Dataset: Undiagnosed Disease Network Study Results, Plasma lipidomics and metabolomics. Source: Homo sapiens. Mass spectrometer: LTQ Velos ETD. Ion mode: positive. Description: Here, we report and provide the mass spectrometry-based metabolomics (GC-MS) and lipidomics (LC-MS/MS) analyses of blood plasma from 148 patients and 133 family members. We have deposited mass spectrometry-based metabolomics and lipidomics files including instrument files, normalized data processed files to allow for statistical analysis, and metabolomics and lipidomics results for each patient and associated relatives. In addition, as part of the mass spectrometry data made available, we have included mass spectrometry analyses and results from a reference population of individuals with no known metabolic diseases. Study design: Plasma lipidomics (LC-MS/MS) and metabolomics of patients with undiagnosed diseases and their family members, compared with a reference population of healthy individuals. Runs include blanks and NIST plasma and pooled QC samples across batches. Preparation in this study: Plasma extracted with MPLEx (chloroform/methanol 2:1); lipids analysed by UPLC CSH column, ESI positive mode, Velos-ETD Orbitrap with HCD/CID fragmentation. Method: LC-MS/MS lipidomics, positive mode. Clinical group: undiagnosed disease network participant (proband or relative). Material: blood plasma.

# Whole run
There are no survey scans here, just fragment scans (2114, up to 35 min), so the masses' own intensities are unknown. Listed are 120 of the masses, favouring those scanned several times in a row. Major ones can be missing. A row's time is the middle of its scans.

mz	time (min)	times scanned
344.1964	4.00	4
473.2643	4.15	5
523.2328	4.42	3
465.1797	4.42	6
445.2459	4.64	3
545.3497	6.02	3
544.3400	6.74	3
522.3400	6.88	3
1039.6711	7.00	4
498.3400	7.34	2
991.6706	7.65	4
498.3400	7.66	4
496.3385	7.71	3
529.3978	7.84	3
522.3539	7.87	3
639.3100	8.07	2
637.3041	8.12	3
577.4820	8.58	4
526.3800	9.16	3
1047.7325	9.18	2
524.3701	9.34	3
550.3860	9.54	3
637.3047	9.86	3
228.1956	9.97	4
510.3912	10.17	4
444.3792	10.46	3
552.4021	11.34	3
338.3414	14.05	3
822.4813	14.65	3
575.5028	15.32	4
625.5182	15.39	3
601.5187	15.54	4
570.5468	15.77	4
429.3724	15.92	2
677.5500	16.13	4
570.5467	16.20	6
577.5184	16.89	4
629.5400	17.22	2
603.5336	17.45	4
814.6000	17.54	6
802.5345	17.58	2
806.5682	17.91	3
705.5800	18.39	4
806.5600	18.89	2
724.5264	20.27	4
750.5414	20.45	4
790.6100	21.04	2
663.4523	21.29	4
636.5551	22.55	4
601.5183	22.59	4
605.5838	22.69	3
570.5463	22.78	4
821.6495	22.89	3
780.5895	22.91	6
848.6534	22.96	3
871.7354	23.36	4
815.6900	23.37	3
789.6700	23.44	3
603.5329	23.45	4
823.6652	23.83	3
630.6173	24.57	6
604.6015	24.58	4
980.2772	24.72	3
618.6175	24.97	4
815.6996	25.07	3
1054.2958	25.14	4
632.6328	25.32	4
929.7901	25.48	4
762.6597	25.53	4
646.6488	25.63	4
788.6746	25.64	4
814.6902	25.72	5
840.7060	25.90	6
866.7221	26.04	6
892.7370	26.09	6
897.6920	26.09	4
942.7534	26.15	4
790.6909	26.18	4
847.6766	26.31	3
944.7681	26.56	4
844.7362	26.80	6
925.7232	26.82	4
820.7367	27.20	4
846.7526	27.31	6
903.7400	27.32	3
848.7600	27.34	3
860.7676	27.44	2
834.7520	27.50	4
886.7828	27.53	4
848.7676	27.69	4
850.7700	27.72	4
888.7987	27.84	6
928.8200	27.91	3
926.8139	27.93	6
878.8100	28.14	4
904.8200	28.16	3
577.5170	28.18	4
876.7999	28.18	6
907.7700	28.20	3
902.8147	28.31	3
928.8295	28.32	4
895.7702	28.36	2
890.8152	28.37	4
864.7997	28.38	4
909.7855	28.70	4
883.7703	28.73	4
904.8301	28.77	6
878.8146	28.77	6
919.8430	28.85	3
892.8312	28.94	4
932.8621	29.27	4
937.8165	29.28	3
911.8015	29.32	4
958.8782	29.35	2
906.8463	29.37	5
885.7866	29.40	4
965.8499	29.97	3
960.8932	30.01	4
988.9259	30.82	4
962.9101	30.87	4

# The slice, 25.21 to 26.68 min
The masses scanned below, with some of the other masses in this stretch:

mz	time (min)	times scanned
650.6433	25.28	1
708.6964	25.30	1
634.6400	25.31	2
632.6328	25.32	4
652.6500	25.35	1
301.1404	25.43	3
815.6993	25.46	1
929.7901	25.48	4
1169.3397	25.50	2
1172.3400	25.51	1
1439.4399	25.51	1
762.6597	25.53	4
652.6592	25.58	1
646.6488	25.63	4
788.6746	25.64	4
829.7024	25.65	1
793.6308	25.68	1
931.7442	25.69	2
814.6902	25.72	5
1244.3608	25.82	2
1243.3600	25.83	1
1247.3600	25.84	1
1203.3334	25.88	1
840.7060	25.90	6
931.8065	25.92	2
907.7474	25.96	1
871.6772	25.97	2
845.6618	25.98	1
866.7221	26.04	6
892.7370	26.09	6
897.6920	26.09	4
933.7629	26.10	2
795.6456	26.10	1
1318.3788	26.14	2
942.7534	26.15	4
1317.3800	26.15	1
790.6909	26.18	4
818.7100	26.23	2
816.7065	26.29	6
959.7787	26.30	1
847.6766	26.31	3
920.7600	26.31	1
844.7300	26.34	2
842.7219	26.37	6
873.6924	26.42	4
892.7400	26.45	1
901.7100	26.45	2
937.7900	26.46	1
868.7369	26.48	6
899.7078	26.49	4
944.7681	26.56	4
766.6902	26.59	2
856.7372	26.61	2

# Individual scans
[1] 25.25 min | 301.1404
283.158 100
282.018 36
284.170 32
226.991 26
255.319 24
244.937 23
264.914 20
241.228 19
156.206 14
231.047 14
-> Composition C16H22NaO4+; not identified further. Another ion of the same compound would help confirm this.

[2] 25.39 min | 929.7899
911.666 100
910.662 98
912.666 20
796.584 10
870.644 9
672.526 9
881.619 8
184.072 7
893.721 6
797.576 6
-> Ion formula probably C57H105N2O7+. Another ion of the same compound would help confirm this.

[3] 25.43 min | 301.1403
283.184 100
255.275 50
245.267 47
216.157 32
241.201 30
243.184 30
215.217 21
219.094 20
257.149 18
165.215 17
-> Ion formula probably C16H22NaO4+. A better scan would help confirm this.

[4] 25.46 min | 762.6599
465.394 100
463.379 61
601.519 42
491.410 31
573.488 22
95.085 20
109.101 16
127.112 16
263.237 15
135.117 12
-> Lipid: TG 44:3 (C47H84O6, [M+NH4]+).
Peak assignments:
95.085: C7H11+
109.101: C8H13+
127.112: C8H15O+
135.117: C10H15+
263.237: C18H31O+
463.379: C29H51O4+
465.394: C29H53O4+
491.410: C31H55O4+
573.488: C37H65O4+
601.519: C39H69O4+

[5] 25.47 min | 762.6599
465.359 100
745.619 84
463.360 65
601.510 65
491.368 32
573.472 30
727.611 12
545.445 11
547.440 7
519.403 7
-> Ion formula probably C47H88NO6+.

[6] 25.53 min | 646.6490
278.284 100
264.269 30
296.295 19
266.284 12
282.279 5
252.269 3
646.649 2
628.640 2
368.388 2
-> [M+H-H2O]+ of Cer 43:1;O2, C43H85NO3 (rule-based lipid annotation).
Peak assignments:
264.269: C18H34N+
266.284: C18H36N+
278.284: C19H36N+
282.279: C18H36NO+
296.295: C19H38NO+
646.649: C43H84NO2+ (precursor)

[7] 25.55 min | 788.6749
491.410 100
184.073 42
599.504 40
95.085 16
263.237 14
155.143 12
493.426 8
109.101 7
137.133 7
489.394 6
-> Lipid: TG 46:4 (C49H86O6, [M+NH4]+).
Peak assignments:
95.085: C7H11+
109.101: C8H13+
137.133: C10H17+
155.143: C10H19O+
263.237: C18H31O+
489.394: C31H53O4+
491.410: C31H55O4+
493.426: C31H57O4+
599.504: C39H67O4+

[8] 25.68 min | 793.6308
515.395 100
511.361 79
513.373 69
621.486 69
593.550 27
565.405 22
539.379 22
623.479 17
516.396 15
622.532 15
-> Comes out with scan 7, and together they fit one molecule, C49H86O6, as [M+NH4]+ there and [M+Na]+ here. The ion is then C49H86NaO6+.

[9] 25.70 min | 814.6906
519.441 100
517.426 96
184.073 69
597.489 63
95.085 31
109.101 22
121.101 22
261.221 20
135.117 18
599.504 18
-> [M+NH4]+ of TG 48:5, C51H88O6 (rule-based lipid annotation).
Peak assignments:
95.085: C7H11+
109.101: C8H13+
121.101: C9H13+
135.117: C10H15+
261.221: C18H29O+
517.426: C33H57O4+
519.441: C33H59O4+
597.489: C39H65O4+
599.504: C39H67O4+

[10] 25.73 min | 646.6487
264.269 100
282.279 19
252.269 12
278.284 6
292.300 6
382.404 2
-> Fragments are those of a ceramide. Mass fits Cer 18:1;O2/25:0, C43H85NO3, as [M+H-H2O]+. Double-bond positions are not determined.
Peak assignments:
252.269: C17H34N+
264.269: C18H34N+
278.284: C19H36N+
282.279: C18H36NO+
292.300: C20H38N+

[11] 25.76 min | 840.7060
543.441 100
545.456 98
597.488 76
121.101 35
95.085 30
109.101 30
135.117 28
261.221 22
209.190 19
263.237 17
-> Level 3: TG 50:6 | C53H90O6 | [M+NH4]+. Sum composition; the individual chains are not resolved.
Peak assignments:
95.085: C7H11+
109.101: C8H13+
121.101: C9H13+
135.117: C10H15+
209.190: C14H25O+
261.221: C18H29O+
263.237: C18H31O+
543.441: C35H59O4+
545.456: C35H61O4+
597.488: C39H65O4+

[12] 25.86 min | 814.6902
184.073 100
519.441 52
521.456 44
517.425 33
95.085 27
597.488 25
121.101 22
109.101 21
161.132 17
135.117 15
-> Lipid: TG 48:5 (C51H88O6, [M+NH4]+).
Peak assignments:
95.085: C7H11+
109.101: C8H13+
121.101: C9H13+
135.117: C10H15+
161.132: C12H17+
517.425: C33H57O4+
519.441: C33H59O4+
521.456: C33H61O4+
597.488: C39H65O4+

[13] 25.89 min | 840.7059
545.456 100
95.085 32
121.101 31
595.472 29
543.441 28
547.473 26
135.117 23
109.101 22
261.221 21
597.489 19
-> triacylglycerol; TG 50:6; C53H90O6; [M+NH4]+. Only the total of carbons and double bonds is known.
Peak assignments:
95.085: C7H11+
109.101: C8H13+
121.101: C9H13+
135.117: C10H15+
261.221: C18H29O+
543.441: C35H59O4+
545.456: C35H61O4+
547.473: C35H63O4+
595.472: C39H63O4+
597.489: C39H65O4+

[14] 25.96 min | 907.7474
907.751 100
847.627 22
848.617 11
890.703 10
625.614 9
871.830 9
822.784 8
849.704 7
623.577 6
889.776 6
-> Ion formula probably C57H99N2O6+. Another ion of the same compound would help confirm this.

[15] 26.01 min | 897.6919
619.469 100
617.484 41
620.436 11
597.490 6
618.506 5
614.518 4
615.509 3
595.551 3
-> Ion formula probably C57H94NaO6+.
Peak assignments:
597.490: C39H65O4+
619.469: C39H64NaO4+

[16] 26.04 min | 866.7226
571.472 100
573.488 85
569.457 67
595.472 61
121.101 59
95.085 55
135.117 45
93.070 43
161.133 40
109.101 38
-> Level 3: TG 52:7 | C55H92O6 | [M+NH4]+.
Peak assignments:
93.070: C7H9+
95.085: C7H11+
109.101: C8H13+
121.101: C9H13+
135.117: C10H15+
161.133: C12H17+
569.457: C37H61O4+
571.472: C37H63O4+
573.488: C37H65O4+
595.472: C39H63O4+

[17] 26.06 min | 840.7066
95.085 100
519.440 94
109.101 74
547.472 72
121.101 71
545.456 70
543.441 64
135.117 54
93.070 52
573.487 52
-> triacylglycerol; TG 50:6; C53H90O6; [M+NH4]+. Sum composition; the individual chains are not resolved.
Peak assignments:
93.070: C7H9+
95.085: C7H11+
109.101: C8H13+
121.101: C9H13+
135.117: C10H15+
519.440: C33H59O4+
543.441: C35H59O4+
545.456: C35H61O4+
547.472: C35H63O4+
573.487: C37H65O4+

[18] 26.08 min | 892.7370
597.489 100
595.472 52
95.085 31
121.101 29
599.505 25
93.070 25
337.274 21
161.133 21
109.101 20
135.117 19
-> triacylglycerol; TG 54:8; C57H94O6; [M+NH4]+.
Peak assignments:
93.070: C7H9+
95.085: C7H11+
109.101: C8H13+
121.101: C9H13+
135.117: C10H15+
161.133: C12H17+
337.274: C21H37O3+
595.472: C39H63O4+
597.489: C39H65O4+
599.505: C39H67O4+

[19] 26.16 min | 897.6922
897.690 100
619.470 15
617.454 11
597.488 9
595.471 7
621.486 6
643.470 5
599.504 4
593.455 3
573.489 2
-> Appears at about the same time as scan 18, and together they fit one molecule, C57H94O6, as [M+NH4]+ there and [M+Na]+ here. So this ion is probably C57H94NaO6+.
Peak assignments:
573.489: C37H65O4+
597.488: C39H65O4+
599.504: C39H67O4+
897.690: C57H94NaO6+ (precursor)

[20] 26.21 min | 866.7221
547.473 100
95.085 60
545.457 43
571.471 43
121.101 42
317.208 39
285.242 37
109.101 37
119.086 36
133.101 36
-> [M+NH4]+ of TG 52:7, C55H92O6 (rule-based lipid annotation).
Peak assignments:
95.085: C7H11+
109.101: C8H13+
119.086: C9H11+
121.101: C9H13+
133.101: C10H13+
285.242: C17H33O3+
545.457: C35H61O4+
547.473: C35H63O4+
571.471: C37H63O4+

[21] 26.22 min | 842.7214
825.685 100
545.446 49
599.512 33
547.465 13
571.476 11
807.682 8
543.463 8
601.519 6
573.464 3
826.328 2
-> Composition C53H96NO6+; not identified further.

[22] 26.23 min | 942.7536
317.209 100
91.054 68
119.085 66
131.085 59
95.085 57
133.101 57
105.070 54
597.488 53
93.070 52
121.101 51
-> Level 3: TG 58:11 | C61H96O6 | [M+NH4]+. Only the total of carbons and double bonds is known.
Peak assignments:
91.054: C7H7+
93.070: C7H9+
95.085: C7H11+
105.070: C8H9+
119.085: C9H11+
121.101: C9H13+
131.085: C10H11+
133.101: C10H13+
597.488: C39H65O4+

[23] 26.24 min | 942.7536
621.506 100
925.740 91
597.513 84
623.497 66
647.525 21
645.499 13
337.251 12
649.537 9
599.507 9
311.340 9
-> Composition C61H100NO6+; not identified further. Estimated probability 0.93. Class: Glycerolipids.
Peak assignments:
337.251: C24H33O+
597.513: C39H67NO3+•
621.506: C38H69O6+
645.499: C39H67NO6+•
647.525: C40H71O6+
649.537: C40H73O6+

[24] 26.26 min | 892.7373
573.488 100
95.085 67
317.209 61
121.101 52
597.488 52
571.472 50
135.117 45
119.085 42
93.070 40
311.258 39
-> Level 3: TG 54:8 | C57H94O6 | [M+NH4]+. Only the total of carbons and double bonds is known.
Peak assignments:
93.070: C7H9+
95.085: C7H11+
119.085: C9H11+
121.101: C9H13+
135.117: C10H15+
311.258: C19H35O3+
571.472: C37H63O4+
573.488: C37H65O4+
597.488: C39H65O4+

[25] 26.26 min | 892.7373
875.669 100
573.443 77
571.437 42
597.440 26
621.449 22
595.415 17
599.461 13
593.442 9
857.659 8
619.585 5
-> Ion formula probably C57H98NO6+. A better scan would help confirm this.

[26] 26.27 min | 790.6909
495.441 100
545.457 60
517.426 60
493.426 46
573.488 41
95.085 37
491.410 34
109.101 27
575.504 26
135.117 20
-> Level 3: TG 46:3 | C49H88O6 | [M+NH4]+.
Peak assignments:
95.085: C7H11+
109.101: C8H13+
135.117: C10H15+
491.410: C31H55O4+
493.426: C31H57O4+
495.441: C31H59O4+
517.426: C33H57O4+
545.457: C35H61O4+
573.488: C37H65O4+
575.504: C37H67O4+

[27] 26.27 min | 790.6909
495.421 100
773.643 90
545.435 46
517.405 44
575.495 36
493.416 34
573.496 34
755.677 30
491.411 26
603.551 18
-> Composition C49H92NO6+; not identified further. Much of the strong signal is not assigned to this ion.

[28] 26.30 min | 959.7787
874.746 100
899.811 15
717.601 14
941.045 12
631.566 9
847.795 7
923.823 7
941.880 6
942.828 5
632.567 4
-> Ion formula probably C61H103N2O6+. Another ion of the same compound would help confirm this.

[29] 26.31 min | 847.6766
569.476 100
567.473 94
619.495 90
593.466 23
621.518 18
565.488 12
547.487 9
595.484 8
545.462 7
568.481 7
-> C53H92NaO6+; most likely C53H92O6 as [M+Na]+. No structure assigned. Estimated probability 0.91. Class: Glycerolipids. A better scan would help confirm this.
Peak assignments:
567.473: C36H64NaO3+
619.495: C38H67O6+

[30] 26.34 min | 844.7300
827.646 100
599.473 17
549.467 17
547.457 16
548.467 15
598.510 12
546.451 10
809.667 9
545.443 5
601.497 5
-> Composition C53H96NO6+; not identified further. What was isolated is the M+2 isotope of that ion.

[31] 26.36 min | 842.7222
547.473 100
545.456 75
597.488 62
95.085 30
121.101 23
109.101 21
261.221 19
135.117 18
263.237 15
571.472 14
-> Elutes with scan 29, and together they fit one molecule, C53H92O6, as [M+Na]+ there and [M+NH4]+ here. triacylglycerol; TG 50:5; C53H92O6; [M+NH4]+.
Peak assignments:
95.085: C7H11+
109.101: C8H13+
121.101: C9H13+
135.117: C10H15+
261.221: C18H29O+
263.237: C18H31O+
545.456: C35H61O4+
547.473: C35H63O4+
571.472: C37H63O4+
597.488: C39H65O4+

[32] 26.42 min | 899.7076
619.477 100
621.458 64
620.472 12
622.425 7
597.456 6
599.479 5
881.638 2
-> Composition C57H96NaO6+; not identified further. Another ion of the same compound would help confirm this.

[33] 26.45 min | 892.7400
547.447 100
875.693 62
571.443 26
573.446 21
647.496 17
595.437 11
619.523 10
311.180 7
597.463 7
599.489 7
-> Ion formula probably C57H98NO6+. A better scan would help confirm this.

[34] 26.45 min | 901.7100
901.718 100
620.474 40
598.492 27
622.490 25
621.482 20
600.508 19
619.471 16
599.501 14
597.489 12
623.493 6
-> Unknown.

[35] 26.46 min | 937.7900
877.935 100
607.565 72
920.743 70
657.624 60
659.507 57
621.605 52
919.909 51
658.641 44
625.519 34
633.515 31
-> Ion formula probably C59H105N2O6+. Another ion of the same compound would help confirm this.

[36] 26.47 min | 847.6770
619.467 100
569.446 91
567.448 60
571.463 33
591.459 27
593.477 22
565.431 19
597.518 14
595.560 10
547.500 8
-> Appears at about the same time as scan 31, and together they fit one molecule, C53H92O6, as [M+NH4]+ there and [M+Na]+ here. So this ion is probably C53H92NaO6+.

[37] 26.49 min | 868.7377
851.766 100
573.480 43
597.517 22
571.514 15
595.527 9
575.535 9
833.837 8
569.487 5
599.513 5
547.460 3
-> Composition C55H98NO6+; not identified further. Much of the strong signal is not assigned to this ion.

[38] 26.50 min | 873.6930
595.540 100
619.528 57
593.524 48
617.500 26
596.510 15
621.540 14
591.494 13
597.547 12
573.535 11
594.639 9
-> Ion formula probably C55H94NaO6+.
Peak assignments:
591.494: C35H68NaO5+
593.524: C39H70NaO2+
595.540: C39H72NaO2+
621.540: C37H74NaO5+

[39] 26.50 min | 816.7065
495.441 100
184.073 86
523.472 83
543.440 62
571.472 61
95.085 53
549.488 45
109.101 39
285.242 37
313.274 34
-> triacylglycerol; TG 48:4; C51H90O6; [M+NH4]+.
Peak assignments:
95.085: C7H11+
109.101: C8H13+
285.242: C17H33O3+
313.274: C19H37O3+
495.441: C31H59O4+
523.472: C33H63O4+
543.440: C35H59O4+
549.488: C35H65O4+
571.472: C37H63O4+

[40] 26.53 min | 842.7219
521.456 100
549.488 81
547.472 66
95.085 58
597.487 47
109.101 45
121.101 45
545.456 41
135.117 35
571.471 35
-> This mass peaks at the same time as that of scan 29, and together they fit one molecule, C53H92O6, as [M+Na]+ there and [M+NH4]+ here. triacylglycerol; TG 50:5; C53H92O6; [M+NH4]+. Only the total of carbons and double bonds is known.
Peak assignments:
95.085: C7H11+
109.101: C8H13+
121.101: C9H13+
135.117: C10H15+
521.456: C33H61O4+
545.456: C35H61O4+
547.472: C35H63O4+
549.488: C35H65O4+
571.471: C37H63O4+
597.487: C39H65O4+

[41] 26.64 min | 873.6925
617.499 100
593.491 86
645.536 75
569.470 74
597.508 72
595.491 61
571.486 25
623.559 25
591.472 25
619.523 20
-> Composition C55H94NaO6+; not identified further. Estimated probability 0.94. Class: Glycerolipids. A better scan would help confirm this.
Peak assignments:
569.470: C39H62NaO+
591.472: C38H64NaO3+

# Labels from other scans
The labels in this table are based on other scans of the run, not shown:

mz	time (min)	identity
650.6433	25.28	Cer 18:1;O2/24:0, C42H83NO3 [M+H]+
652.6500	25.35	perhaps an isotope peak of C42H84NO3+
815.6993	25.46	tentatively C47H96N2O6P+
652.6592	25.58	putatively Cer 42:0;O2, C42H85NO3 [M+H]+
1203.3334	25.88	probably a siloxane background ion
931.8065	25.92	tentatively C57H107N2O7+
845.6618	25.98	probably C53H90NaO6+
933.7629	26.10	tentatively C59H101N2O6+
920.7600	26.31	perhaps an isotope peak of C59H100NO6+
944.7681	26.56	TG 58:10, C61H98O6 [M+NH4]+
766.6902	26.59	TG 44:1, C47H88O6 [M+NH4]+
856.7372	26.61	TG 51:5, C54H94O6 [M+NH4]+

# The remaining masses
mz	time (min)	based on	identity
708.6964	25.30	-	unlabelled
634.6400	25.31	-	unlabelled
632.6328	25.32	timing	probably [M+H-H2O]+ of the molecule that gives 650.6433 (Cer 18:1;O2/24:0)
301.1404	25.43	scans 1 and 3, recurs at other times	probably C16H22NaO4+ (perhaps background, or a peak's tail)
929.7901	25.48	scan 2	tentatively C57H105N2O7+
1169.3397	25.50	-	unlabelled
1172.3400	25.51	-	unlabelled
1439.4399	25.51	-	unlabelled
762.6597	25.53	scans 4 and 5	TG 44:3, C47H84O6 [M+NH4]+
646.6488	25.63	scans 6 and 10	Cer 43:1;O2, C43H85NO3 [M+H-H2O]+
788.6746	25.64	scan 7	TG 46:4, C49H86O6 [M+NH4]+
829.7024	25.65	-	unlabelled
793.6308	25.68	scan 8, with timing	probably [M+Na]+ of the molecule that gives 788.6746 (TG 46:4)
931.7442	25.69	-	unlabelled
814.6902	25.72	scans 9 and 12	TG 48:5, C51H88O6 [M+NH4]+
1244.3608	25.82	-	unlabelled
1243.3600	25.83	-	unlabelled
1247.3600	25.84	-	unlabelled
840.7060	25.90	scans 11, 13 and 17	TG 50:6, C53H90O6 [M+NH4]+
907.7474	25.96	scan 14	tentatively C57H99N2O6+
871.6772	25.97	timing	probably [M+Na]+ of the molecule that gives 866.7221 (TG 52:7)
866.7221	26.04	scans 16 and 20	TG 52:7, C55H92O6 [M+NH4]+
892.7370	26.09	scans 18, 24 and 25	TG 54:8, C57H94O6 [M+NH4]+
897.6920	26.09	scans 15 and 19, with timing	probably [M+Na]+ of the molecule that gives 892.7370 (TG 54:8)
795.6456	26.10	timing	probably [M+Na]+ of the molecule that gives 790.6909 (TG 46:3)
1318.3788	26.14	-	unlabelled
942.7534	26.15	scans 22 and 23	TG 58:11, C61H96O6 [M+NH4]+
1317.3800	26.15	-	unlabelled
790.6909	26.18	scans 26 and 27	TG 46:3, C49H88O6 [M+NH4]+
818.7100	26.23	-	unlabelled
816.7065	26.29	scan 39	TG 48:4, C51H90O6 [M+NH4]+
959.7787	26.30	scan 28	tentatively C61H103N2O6+
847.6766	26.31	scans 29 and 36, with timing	probably [M+Na]+ of the molecule that gives 842.7219 (TG 50:5)
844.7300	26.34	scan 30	perhaps an isotope peak of C53H96NO6+
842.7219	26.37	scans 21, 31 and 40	TG 50:5, C53H92O6 [M+NH4]+
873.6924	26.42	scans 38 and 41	tentatively C55H94NaO6+
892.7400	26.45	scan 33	tentatively C57H98NO6+
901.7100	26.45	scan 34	unlabelled
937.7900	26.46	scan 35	tentatively C59H105N2O6+
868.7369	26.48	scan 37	probably C55H98NO6+ (the spectrum may be mixed)
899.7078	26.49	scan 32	probably C57H96NaO6+

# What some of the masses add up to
- At 25.28 min, 2 masses probably come from one molecule, Cer 18:1;O2/24:0 (C42H83NO3): 650.6433 [M+H]+ and 632.6328 [M+H-H2O]+.
- At 25.64 min, 2 masses probably come from one molecule, TG 46:4 (C49H86O6): 788.6746 [M+NH4]+ and 793.6308 [M+Na]+.
- At 26.04 min, 2 masses probably come from one molecule, TG 52:7 (C55H92O6): 866.7221 [M+NH4]+ and 871.6772 [M+Na]+.
- At 26.09 min, 2 masses probably come from one molecule, TG 54:8 (C57H94O6): 892.7370 [M+NH4]+ and 897.6920 [M+Na]+.
- At 26.18 min, 2 masses probably come from one molecule, TG 46:3 (C49H88O6): 790.6909 [M+NH4]+ and 795.6456 [M+Na]+.
- At 26.37 min, 2 masses probably come from one molecule, TG 50:5 (C53H92O6): 842.7219 [M+NH4]+ and 847.6766 [M+Na]+.